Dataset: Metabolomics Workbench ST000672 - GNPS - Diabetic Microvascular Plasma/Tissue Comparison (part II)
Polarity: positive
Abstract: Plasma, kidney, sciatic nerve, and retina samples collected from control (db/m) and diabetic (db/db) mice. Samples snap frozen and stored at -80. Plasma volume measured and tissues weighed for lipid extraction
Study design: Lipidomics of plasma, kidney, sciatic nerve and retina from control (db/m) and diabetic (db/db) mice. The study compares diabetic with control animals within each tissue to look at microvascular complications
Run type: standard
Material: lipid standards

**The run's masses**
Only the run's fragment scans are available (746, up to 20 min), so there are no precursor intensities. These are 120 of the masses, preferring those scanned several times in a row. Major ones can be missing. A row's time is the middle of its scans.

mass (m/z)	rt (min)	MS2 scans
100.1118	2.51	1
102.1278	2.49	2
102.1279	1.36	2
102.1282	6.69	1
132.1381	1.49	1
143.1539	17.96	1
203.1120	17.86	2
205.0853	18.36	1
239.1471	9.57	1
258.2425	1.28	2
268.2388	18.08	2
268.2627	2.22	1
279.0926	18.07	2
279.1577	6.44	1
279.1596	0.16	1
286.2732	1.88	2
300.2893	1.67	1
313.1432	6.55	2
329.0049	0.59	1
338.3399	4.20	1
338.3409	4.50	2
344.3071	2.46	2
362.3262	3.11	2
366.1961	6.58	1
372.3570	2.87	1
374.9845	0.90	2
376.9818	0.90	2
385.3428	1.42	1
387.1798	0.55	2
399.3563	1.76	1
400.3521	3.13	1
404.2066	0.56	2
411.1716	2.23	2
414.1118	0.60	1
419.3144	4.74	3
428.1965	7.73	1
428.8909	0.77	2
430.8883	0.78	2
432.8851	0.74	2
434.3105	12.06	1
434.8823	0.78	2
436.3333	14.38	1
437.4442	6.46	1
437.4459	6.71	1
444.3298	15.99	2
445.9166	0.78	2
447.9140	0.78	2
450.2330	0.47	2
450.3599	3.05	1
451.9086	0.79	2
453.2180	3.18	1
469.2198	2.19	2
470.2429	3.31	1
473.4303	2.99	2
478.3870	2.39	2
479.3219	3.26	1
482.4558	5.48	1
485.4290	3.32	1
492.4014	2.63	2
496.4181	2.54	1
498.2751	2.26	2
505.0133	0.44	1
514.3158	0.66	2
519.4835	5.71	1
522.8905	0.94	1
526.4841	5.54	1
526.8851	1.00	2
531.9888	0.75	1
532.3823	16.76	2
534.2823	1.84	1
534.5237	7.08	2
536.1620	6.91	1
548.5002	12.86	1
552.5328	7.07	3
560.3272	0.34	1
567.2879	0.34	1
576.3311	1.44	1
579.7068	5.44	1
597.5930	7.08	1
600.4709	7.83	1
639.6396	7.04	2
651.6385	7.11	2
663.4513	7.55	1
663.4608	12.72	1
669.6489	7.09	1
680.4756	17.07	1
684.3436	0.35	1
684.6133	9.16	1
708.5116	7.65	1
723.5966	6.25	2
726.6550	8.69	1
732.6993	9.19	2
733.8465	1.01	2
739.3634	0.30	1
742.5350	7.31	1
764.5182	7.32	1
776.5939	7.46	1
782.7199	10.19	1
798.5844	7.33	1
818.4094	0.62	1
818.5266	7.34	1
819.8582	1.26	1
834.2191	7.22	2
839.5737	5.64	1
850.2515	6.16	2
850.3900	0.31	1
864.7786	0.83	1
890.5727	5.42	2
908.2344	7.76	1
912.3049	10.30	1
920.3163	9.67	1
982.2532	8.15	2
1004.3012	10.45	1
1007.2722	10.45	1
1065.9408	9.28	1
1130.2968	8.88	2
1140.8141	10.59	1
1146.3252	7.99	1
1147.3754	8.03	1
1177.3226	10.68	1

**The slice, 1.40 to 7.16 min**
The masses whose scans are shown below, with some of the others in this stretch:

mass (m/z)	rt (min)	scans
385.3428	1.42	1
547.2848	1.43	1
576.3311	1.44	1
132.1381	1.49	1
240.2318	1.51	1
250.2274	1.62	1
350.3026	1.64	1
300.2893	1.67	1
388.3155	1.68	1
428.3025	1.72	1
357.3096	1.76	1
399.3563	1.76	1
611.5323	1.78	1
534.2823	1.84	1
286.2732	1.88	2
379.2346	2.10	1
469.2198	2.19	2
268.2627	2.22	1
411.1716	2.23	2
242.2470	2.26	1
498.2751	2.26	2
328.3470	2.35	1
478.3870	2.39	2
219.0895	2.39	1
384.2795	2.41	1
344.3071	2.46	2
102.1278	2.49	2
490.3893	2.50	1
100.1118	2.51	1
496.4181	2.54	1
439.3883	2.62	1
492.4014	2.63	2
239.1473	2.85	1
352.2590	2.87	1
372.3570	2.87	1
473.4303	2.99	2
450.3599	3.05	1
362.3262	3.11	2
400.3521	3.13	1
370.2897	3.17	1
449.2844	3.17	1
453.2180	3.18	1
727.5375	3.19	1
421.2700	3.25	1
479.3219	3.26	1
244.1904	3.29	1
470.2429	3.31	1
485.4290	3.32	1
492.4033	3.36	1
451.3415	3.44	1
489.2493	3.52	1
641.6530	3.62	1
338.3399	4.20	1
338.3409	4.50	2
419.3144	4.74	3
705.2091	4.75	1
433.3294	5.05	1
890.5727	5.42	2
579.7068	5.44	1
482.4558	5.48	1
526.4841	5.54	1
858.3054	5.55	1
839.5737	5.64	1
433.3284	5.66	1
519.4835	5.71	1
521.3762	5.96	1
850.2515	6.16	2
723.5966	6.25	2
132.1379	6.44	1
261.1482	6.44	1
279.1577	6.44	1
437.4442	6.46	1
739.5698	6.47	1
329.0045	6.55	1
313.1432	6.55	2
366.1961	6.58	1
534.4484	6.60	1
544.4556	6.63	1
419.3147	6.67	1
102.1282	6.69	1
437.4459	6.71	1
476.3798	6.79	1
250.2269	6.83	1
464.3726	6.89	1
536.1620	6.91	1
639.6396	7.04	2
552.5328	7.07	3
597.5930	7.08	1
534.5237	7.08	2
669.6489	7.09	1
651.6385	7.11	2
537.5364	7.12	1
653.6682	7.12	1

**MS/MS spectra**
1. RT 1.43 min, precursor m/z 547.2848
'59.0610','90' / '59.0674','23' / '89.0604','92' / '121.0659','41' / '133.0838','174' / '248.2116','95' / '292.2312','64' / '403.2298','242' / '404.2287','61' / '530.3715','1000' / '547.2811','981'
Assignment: Small ions: 89.0604 C4H9O2+, 59.0610 C2H7N2+.

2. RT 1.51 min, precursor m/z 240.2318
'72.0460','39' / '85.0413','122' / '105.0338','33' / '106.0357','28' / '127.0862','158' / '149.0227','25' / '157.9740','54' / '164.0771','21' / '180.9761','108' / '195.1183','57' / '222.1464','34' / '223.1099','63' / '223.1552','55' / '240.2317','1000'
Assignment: Small ions: 72.0460 C3H6NO+.

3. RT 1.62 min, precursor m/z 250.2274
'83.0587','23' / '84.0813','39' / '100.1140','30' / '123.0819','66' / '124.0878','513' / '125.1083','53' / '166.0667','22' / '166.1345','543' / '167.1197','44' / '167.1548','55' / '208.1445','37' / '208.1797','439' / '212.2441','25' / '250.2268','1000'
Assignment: Likely formula C15H27N3 ([M+H]+, ion C15H28N3+).
Assigned peaks: 84.0813 = C5H10N+ (C10H18N2 lost) | 124.0878 = C6H10N3+ (C9H18 lost) | 125.1083 = C7H13N2+ (C8H15N lost) | 166.1345 = C9H16N3+ (C6H12 lost) | 167.1548 = C10H19N2+ (C5H9N lost) | 208.1797 = C12H22N3+ (C3H6 lost) | 250.2268 = precursor

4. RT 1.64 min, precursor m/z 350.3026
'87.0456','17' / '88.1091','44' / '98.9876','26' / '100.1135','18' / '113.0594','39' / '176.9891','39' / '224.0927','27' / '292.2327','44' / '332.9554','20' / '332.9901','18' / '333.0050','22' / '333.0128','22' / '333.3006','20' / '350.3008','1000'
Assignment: Small ions: 100.1135 C6H14N+, 87.0456 C4H7O2+.

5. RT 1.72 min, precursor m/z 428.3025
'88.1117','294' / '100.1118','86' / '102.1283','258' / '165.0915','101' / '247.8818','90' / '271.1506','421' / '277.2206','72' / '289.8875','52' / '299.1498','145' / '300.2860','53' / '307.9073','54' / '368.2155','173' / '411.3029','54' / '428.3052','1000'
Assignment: Small ions: 102.1283 C6H16N+, 100.1118 C6H14N+, 88.1117 C5H14N+.

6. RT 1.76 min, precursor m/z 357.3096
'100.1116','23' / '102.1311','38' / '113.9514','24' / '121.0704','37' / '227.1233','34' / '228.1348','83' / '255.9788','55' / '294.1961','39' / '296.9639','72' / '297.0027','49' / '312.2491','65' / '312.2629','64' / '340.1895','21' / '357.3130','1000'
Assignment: Small ions: 100.1116 C6H14N+.

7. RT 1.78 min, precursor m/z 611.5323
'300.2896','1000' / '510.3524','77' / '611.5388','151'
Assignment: A weak lead: Cer 36:3;O4, C36H67NO5, [M+NH4]+.
Assigned peaks: 300.2896 = C18H38NO2+ | 611.5388 = precursor

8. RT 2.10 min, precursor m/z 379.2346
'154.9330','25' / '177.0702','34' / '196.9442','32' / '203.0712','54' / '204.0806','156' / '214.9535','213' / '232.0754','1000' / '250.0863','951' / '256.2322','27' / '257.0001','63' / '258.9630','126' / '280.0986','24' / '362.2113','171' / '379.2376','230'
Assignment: [M+NH4]+ of C24H27NO2; best candidate, uncertain: Octocrylene, CCCCC(CC)COC(=O)C(C#N)=C(c1ccccc1)c1ccccc1.

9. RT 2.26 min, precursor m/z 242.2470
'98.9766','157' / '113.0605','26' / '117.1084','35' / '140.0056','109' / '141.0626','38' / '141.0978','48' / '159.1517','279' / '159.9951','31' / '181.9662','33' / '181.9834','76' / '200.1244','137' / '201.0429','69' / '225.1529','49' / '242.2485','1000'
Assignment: No annotation.

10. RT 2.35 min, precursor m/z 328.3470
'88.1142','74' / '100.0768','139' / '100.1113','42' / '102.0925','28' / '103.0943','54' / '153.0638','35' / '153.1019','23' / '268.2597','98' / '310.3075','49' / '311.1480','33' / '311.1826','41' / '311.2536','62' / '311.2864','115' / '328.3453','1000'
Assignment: Small ions: 102.0925 C5H12NO+, 100.1113 C6H14N+, 100.0768 C5H10NO+.

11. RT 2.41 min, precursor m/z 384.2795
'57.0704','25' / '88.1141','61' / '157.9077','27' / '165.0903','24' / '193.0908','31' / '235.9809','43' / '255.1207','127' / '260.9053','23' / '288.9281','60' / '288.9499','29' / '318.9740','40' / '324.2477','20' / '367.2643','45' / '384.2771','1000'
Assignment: Small ions: 57.0704 C4H9+.

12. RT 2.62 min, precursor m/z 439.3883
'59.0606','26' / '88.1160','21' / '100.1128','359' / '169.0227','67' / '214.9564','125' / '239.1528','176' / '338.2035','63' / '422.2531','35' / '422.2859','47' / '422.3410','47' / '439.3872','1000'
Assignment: Ion formula probably C26H51N2O3+. Another ion of the same compound would help confirm this.

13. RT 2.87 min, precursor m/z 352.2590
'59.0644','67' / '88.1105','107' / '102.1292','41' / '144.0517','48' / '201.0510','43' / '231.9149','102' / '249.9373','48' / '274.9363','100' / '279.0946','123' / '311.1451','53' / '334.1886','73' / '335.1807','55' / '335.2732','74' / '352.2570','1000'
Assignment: Small ions: 102.1292 C6H16N+.

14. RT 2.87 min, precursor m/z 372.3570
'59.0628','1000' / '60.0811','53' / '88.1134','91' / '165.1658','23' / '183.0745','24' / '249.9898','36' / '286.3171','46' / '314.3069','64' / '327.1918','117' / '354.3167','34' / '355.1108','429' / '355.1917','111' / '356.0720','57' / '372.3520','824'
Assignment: Small ions: 88.1134 C5H14N+, 60.0811 C3H10N+.

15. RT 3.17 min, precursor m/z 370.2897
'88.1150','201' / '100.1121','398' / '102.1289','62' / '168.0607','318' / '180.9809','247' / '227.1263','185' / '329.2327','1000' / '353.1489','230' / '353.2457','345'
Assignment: Small ions: 102.1289 C6H16N+, 100.1121 C6H14N+.

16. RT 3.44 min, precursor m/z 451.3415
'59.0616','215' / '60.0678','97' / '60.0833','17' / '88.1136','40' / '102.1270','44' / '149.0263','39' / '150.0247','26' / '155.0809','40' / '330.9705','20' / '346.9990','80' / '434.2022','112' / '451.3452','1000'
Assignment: Small ions: 102.1270 C6H16N+, 88.1136 C5H14N+, 59.0616 C2H7N2+.

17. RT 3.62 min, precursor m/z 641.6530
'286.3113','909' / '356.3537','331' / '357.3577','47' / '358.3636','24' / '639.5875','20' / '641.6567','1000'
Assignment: Candidate ion formulas, none certain: C40H85N2O3+ 0.66. Top candidate: [M+H]+ of C40H84N2O3. Under C40H85N2O3+: assigned product ions: 356.3537 C22H46NO2+, 286.3113 C18H40NO+.

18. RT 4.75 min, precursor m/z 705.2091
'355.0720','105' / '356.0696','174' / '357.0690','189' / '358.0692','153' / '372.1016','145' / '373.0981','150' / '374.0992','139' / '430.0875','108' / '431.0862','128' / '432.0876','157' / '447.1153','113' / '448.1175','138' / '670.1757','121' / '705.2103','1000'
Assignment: Mass differences fit H2O + NH3 to 670.1757.

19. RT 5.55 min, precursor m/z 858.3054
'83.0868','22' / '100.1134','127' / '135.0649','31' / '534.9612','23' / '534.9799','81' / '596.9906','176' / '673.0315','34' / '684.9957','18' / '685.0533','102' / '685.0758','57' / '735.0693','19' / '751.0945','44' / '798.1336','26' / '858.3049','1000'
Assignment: Small ions: 100.1134 C6H14N+, 83.0868 C6H11+.

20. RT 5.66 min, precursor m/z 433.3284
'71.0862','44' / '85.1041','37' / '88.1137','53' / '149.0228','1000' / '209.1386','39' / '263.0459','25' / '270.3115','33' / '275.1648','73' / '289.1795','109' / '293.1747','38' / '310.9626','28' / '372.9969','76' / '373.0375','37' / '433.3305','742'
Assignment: Likely formula C27H44O4 ([M+H]+, ion C27H45O4+). Class: Benzene and substituted derivatives.
Structure candidates for C27H44O4 [M+H]+, most likely first: 2-O-decyl 1-O-nonyl benzene-1,2-dicarboxylate, CCCCCCCCCCOC(=O)c1ccccc1C(=O)OCCCCCCCCC: 21% | 2-O-(8-methylnonyl) 1-O-nonyl benzene-1,2-dicarboxylate, CCCCCCCCCOC(=O)c1ccccc1C(=O)OCCCCCCCC(C)C: 8% | 1-O-decyl 2-O-(7-methyloctyl) benzene-1,2-dicarboxylate, CCCCCCCCCCOC(=O)c1ccccc1C(=O)OCCCCCCC(C)C: 7% | 1-O-butyl 2-O-pentadecyl benzene-1,2-dicarboxylate, CCCCCCCCCCCCCCCOC(=O)c1ccccc1C(=O)OCCCC: 6% | not listed: 58%
Assigned peaks: 71.0862 = C5H11+ | 149.0228 = C8H5O3+ | 275.1648 = C17H23O3+ (C10H22O lost) | 289.1795 = C18H25O3+ (C9H20O lost) | 433.3305 = precursor

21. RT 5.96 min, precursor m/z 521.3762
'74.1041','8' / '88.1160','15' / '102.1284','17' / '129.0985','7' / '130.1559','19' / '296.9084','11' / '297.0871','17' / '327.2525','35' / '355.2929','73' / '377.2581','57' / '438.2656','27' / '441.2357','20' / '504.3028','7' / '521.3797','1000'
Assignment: Composition C29H54NaO6+; not identified further. Another ion of the same compound would help confirm this.

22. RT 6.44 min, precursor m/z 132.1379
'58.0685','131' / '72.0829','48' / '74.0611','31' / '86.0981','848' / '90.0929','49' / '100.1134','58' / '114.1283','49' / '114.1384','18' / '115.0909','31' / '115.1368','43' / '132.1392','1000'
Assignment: Ion formula probably C7H18NO+. This spectrum alone may not be enough to confirm it.

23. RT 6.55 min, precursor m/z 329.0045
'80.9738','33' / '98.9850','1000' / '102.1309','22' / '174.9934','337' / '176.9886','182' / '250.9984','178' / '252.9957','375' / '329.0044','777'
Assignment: Candidate ion formulas, none certain: C6H11N4O8P2+ 0.15. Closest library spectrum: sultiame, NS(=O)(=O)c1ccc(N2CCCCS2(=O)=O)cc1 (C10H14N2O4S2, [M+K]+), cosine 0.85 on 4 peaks; too weak to name it.

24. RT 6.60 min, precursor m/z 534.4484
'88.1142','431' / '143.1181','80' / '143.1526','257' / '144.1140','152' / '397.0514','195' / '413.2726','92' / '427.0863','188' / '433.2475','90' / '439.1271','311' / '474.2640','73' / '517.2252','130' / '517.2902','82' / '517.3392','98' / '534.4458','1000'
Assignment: No confident match or formula.

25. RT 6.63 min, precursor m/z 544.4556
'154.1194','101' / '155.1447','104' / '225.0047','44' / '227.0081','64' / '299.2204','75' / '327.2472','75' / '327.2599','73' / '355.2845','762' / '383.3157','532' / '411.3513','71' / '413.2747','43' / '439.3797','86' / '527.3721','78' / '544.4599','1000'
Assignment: Candidate ion formulas, none certain: C31H62NO6+ 0.53. Under C31H62NO6+: assigned ions: 439.3797 C27H51O4+, 383.3157 C23H43O4+, 355.2845 C21H39O4+, 299.2204 C17H31O4+. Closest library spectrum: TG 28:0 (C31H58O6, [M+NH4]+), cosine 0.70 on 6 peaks; too weak to name it.

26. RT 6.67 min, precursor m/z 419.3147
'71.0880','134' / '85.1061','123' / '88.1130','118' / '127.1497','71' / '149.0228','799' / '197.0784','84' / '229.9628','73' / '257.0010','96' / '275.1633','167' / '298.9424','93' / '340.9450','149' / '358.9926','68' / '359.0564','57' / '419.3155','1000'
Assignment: Likely formula C26H42O4 ([M+H]+, ion C26H43O4+).
Assigned peaks: 127.1497 = C9H19+ | 149.0228 = C8H5O3+ | 275.1633 = C17H23O3+ (C9H20O lost) | 419.3155 = precursor

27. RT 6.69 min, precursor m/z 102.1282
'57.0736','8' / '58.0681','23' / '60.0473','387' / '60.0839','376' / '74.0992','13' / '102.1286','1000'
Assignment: Ion formula probably C6H16N+.

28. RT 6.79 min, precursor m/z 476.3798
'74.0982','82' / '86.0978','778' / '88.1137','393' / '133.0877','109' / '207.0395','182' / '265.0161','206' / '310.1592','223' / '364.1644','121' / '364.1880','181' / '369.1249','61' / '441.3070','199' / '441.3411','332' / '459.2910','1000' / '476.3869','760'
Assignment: Mass differences fit H2O + NH3 to 441.3411. Small ions: 86.0978 C5H12N+.

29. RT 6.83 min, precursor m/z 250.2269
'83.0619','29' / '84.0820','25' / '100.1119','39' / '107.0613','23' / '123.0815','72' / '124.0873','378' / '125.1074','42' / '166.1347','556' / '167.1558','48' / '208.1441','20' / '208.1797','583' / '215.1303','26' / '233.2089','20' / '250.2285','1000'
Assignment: Likely formula C15H27N3 ([M+H]+, ion C15H28N3+).
Assigned peaks: 83.0619 = C4H7N2+ (C11H21N lost) | 84.0820 = C5H10N+ (C10H18N2 lost) | 100.1119 = C6H14N+ (C9H14N2 lost) | 124.0873 = C6H10N3+ (C9H18 lost) | 125.1074 = C7H13N2+ (C8H15N lost) | 166.1347 = C9H16N3+ (C6H12 lost) | 167.1558 = C10H19N2+ (C5H9N lost) | 208.1797 = C12H22N3+ (C3H6 lost) | 250.2285 = precursor

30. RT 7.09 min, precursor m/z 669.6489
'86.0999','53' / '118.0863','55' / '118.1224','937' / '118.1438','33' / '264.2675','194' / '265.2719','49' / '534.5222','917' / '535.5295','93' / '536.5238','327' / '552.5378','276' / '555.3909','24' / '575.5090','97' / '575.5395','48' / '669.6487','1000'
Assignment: Ion formula probably C41H85N2O4+. Another ion of the same compound would help confirm this.
Assigned peaks: 118.0863 = C5H12NO2+ | 118.1224 = C6H16NO+ | 264.2675 = C18H34N+ | 552.5378 = C35H70NO3+ (C6H15NO lost) | 669.6487 = precursor

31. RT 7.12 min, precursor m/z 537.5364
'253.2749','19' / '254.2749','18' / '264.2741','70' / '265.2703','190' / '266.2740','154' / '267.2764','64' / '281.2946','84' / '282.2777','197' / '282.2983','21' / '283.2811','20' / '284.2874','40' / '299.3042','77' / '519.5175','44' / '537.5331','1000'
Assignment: Likely formula C34H68N2O2 ([M+H]+, ion C34H69N2O2+).
Structure candidates for C34H68N2O2 [M+H]+, most likely first: N-(1-amino-3-hydroxyoctadec-4-en-2-yl)hexadecanamide, CCCCCCCCCCCCCC=CC(O)C(CN)NC(=O)CCCCCCCCCCCCCCC: 26% | N-[2-(hexadecanoylamino)ethyl]hexadecanamide, CCCCCCCCCCCCCCCC(=O)NCCNC(=O)CCCCCCCCCCCCCCC: 9% | N-[1-(hexadecanoylamino)ethyl]hexadecanamide, CCCCCCCCCCCCCCCC(=O)NC(C)NC(=O)CCCCCCCCCCCCCCC: 4% | not listed: 61%
Assigned peaks: 281.2946 = C18H37N2+ | 282.2777 = C18H36NO+ | 299.3042 = C18H39N2O+ | 537.5331 = precursor

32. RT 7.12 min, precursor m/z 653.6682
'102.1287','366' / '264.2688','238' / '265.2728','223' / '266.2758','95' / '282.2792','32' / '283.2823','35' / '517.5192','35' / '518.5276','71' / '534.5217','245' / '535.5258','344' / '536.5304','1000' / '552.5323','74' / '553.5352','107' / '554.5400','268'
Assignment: Small ions: 102.1287 C6H16N+. Candidate ion formulas, none certain: C45H85N2+ 0.11.

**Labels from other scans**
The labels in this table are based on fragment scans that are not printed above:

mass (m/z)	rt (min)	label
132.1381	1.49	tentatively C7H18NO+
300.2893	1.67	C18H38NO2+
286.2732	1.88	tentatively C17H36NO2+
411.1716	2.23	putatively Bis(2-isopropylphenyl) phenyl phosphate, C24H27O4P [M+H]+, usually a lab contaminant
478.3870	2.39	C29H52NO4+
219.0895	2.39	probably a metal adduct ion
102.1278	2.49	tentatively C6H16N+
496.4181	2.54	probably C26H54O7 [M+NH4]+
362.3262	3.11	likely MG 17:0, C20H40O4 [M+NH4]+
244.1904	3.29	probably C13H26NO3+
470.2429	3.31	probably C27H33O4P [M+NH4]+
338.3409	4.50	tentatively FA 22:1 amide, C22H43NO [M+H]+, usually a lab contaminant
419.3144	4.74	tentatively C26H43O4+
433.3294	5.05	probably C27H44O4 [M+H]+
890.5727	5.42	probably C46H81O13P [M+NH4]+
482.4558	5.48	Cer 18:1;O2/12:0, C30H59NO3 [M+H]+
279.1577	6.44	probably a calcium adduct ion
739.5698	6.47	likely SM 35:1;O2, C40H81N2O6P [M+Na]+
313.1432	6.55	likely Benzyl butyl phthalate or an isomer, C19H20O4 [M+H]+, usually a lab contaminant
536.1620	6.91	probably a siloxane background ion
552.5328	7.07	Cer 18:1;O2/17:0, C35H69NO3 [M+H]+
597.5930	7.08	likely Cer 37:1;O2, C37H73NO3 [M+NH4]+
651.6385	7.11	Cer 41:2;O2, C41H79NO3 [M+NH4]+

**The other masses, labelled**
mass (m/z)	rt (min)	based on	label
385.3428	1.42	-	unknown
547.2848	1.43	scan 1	unknown
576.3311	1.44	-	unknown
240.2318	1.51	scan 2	unknown
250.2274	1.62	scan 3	probably C15H27N3 [M+H]+
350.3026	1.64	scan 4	unknown
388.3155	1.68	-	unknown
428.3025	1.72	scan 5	unknown
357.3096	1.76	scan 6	unknown
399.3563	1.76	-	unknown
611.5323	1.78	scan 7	tentatively Cer 36:3;O4, C36H67NO5 [M+NH4]+
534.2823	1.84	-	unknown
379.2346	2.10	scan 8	tentatively Octocrylene, C24H27NO2 [M+NH4]+, usually a lab contaminant
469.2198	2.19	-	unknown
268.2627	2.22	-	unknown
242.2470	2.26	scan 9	unknown
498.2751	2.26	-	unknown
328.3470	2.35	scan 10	unknown
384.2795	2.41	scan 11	unknown
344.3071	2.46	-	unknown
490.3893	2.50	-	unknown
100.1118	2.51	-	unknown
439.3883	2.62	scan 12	tentatively C26H51N2O3+
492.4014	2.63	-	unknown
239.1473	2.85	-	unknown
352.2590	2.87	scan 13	unknown
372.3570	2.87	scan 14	unknown
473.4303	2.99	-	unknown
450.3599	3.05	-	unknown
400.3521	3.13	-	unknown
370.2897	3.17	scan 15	unknown
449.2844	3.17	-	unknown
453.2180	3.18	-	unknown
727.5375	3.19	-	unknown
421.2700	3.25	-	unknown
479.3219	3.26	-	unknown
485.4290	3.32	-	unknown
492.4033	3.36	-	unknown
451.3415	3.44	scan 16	unknown
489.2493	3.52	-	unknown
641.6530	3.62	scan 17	unknown
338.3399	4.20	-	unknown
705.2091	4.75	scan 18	unknown
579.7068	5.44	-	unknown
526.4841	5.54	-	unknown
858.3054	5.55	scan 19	unknown
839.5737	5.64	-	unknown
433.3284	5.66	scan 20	probably C27H44O4 [M+H]+
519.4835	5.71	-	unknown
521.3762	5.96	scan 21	probably C29H54NaO6+
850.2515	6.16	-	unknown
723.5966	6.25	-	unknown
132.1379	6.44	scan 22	tentatively C7H18NO+
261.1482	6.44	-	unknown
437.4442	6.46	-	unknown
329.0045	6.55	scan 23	unknown
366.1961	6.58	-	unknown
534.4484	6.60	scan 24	unknown
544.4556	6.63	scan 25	unknown
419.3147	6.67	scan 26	probably C26H42O4 [M+H]+
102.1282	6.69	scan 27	tentatively C6H16N+
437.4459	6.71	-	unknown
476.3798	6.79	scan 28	unknown
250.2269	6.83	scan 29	probably C15H27N3 [M+H]+
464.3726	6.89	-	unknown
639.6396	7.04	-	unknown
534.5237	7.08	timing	probably [M+H-H2O]+ of the molecule that gives 552.5328 (Cer 18:1;O2/17:0)
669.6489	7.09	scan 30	tentatively C41H85N2O4+
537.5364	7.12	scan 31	probably C34H68N2O2 [M+H]+
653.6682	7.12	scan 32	unknown

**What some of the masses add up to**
- At 7.07 min, 2 masses probably come from one molecule, Cer 18:1;O2/17:0 (C35H69NO3): 552.5328 [M+H]+ and 534.5237 [M+H-H2O]+.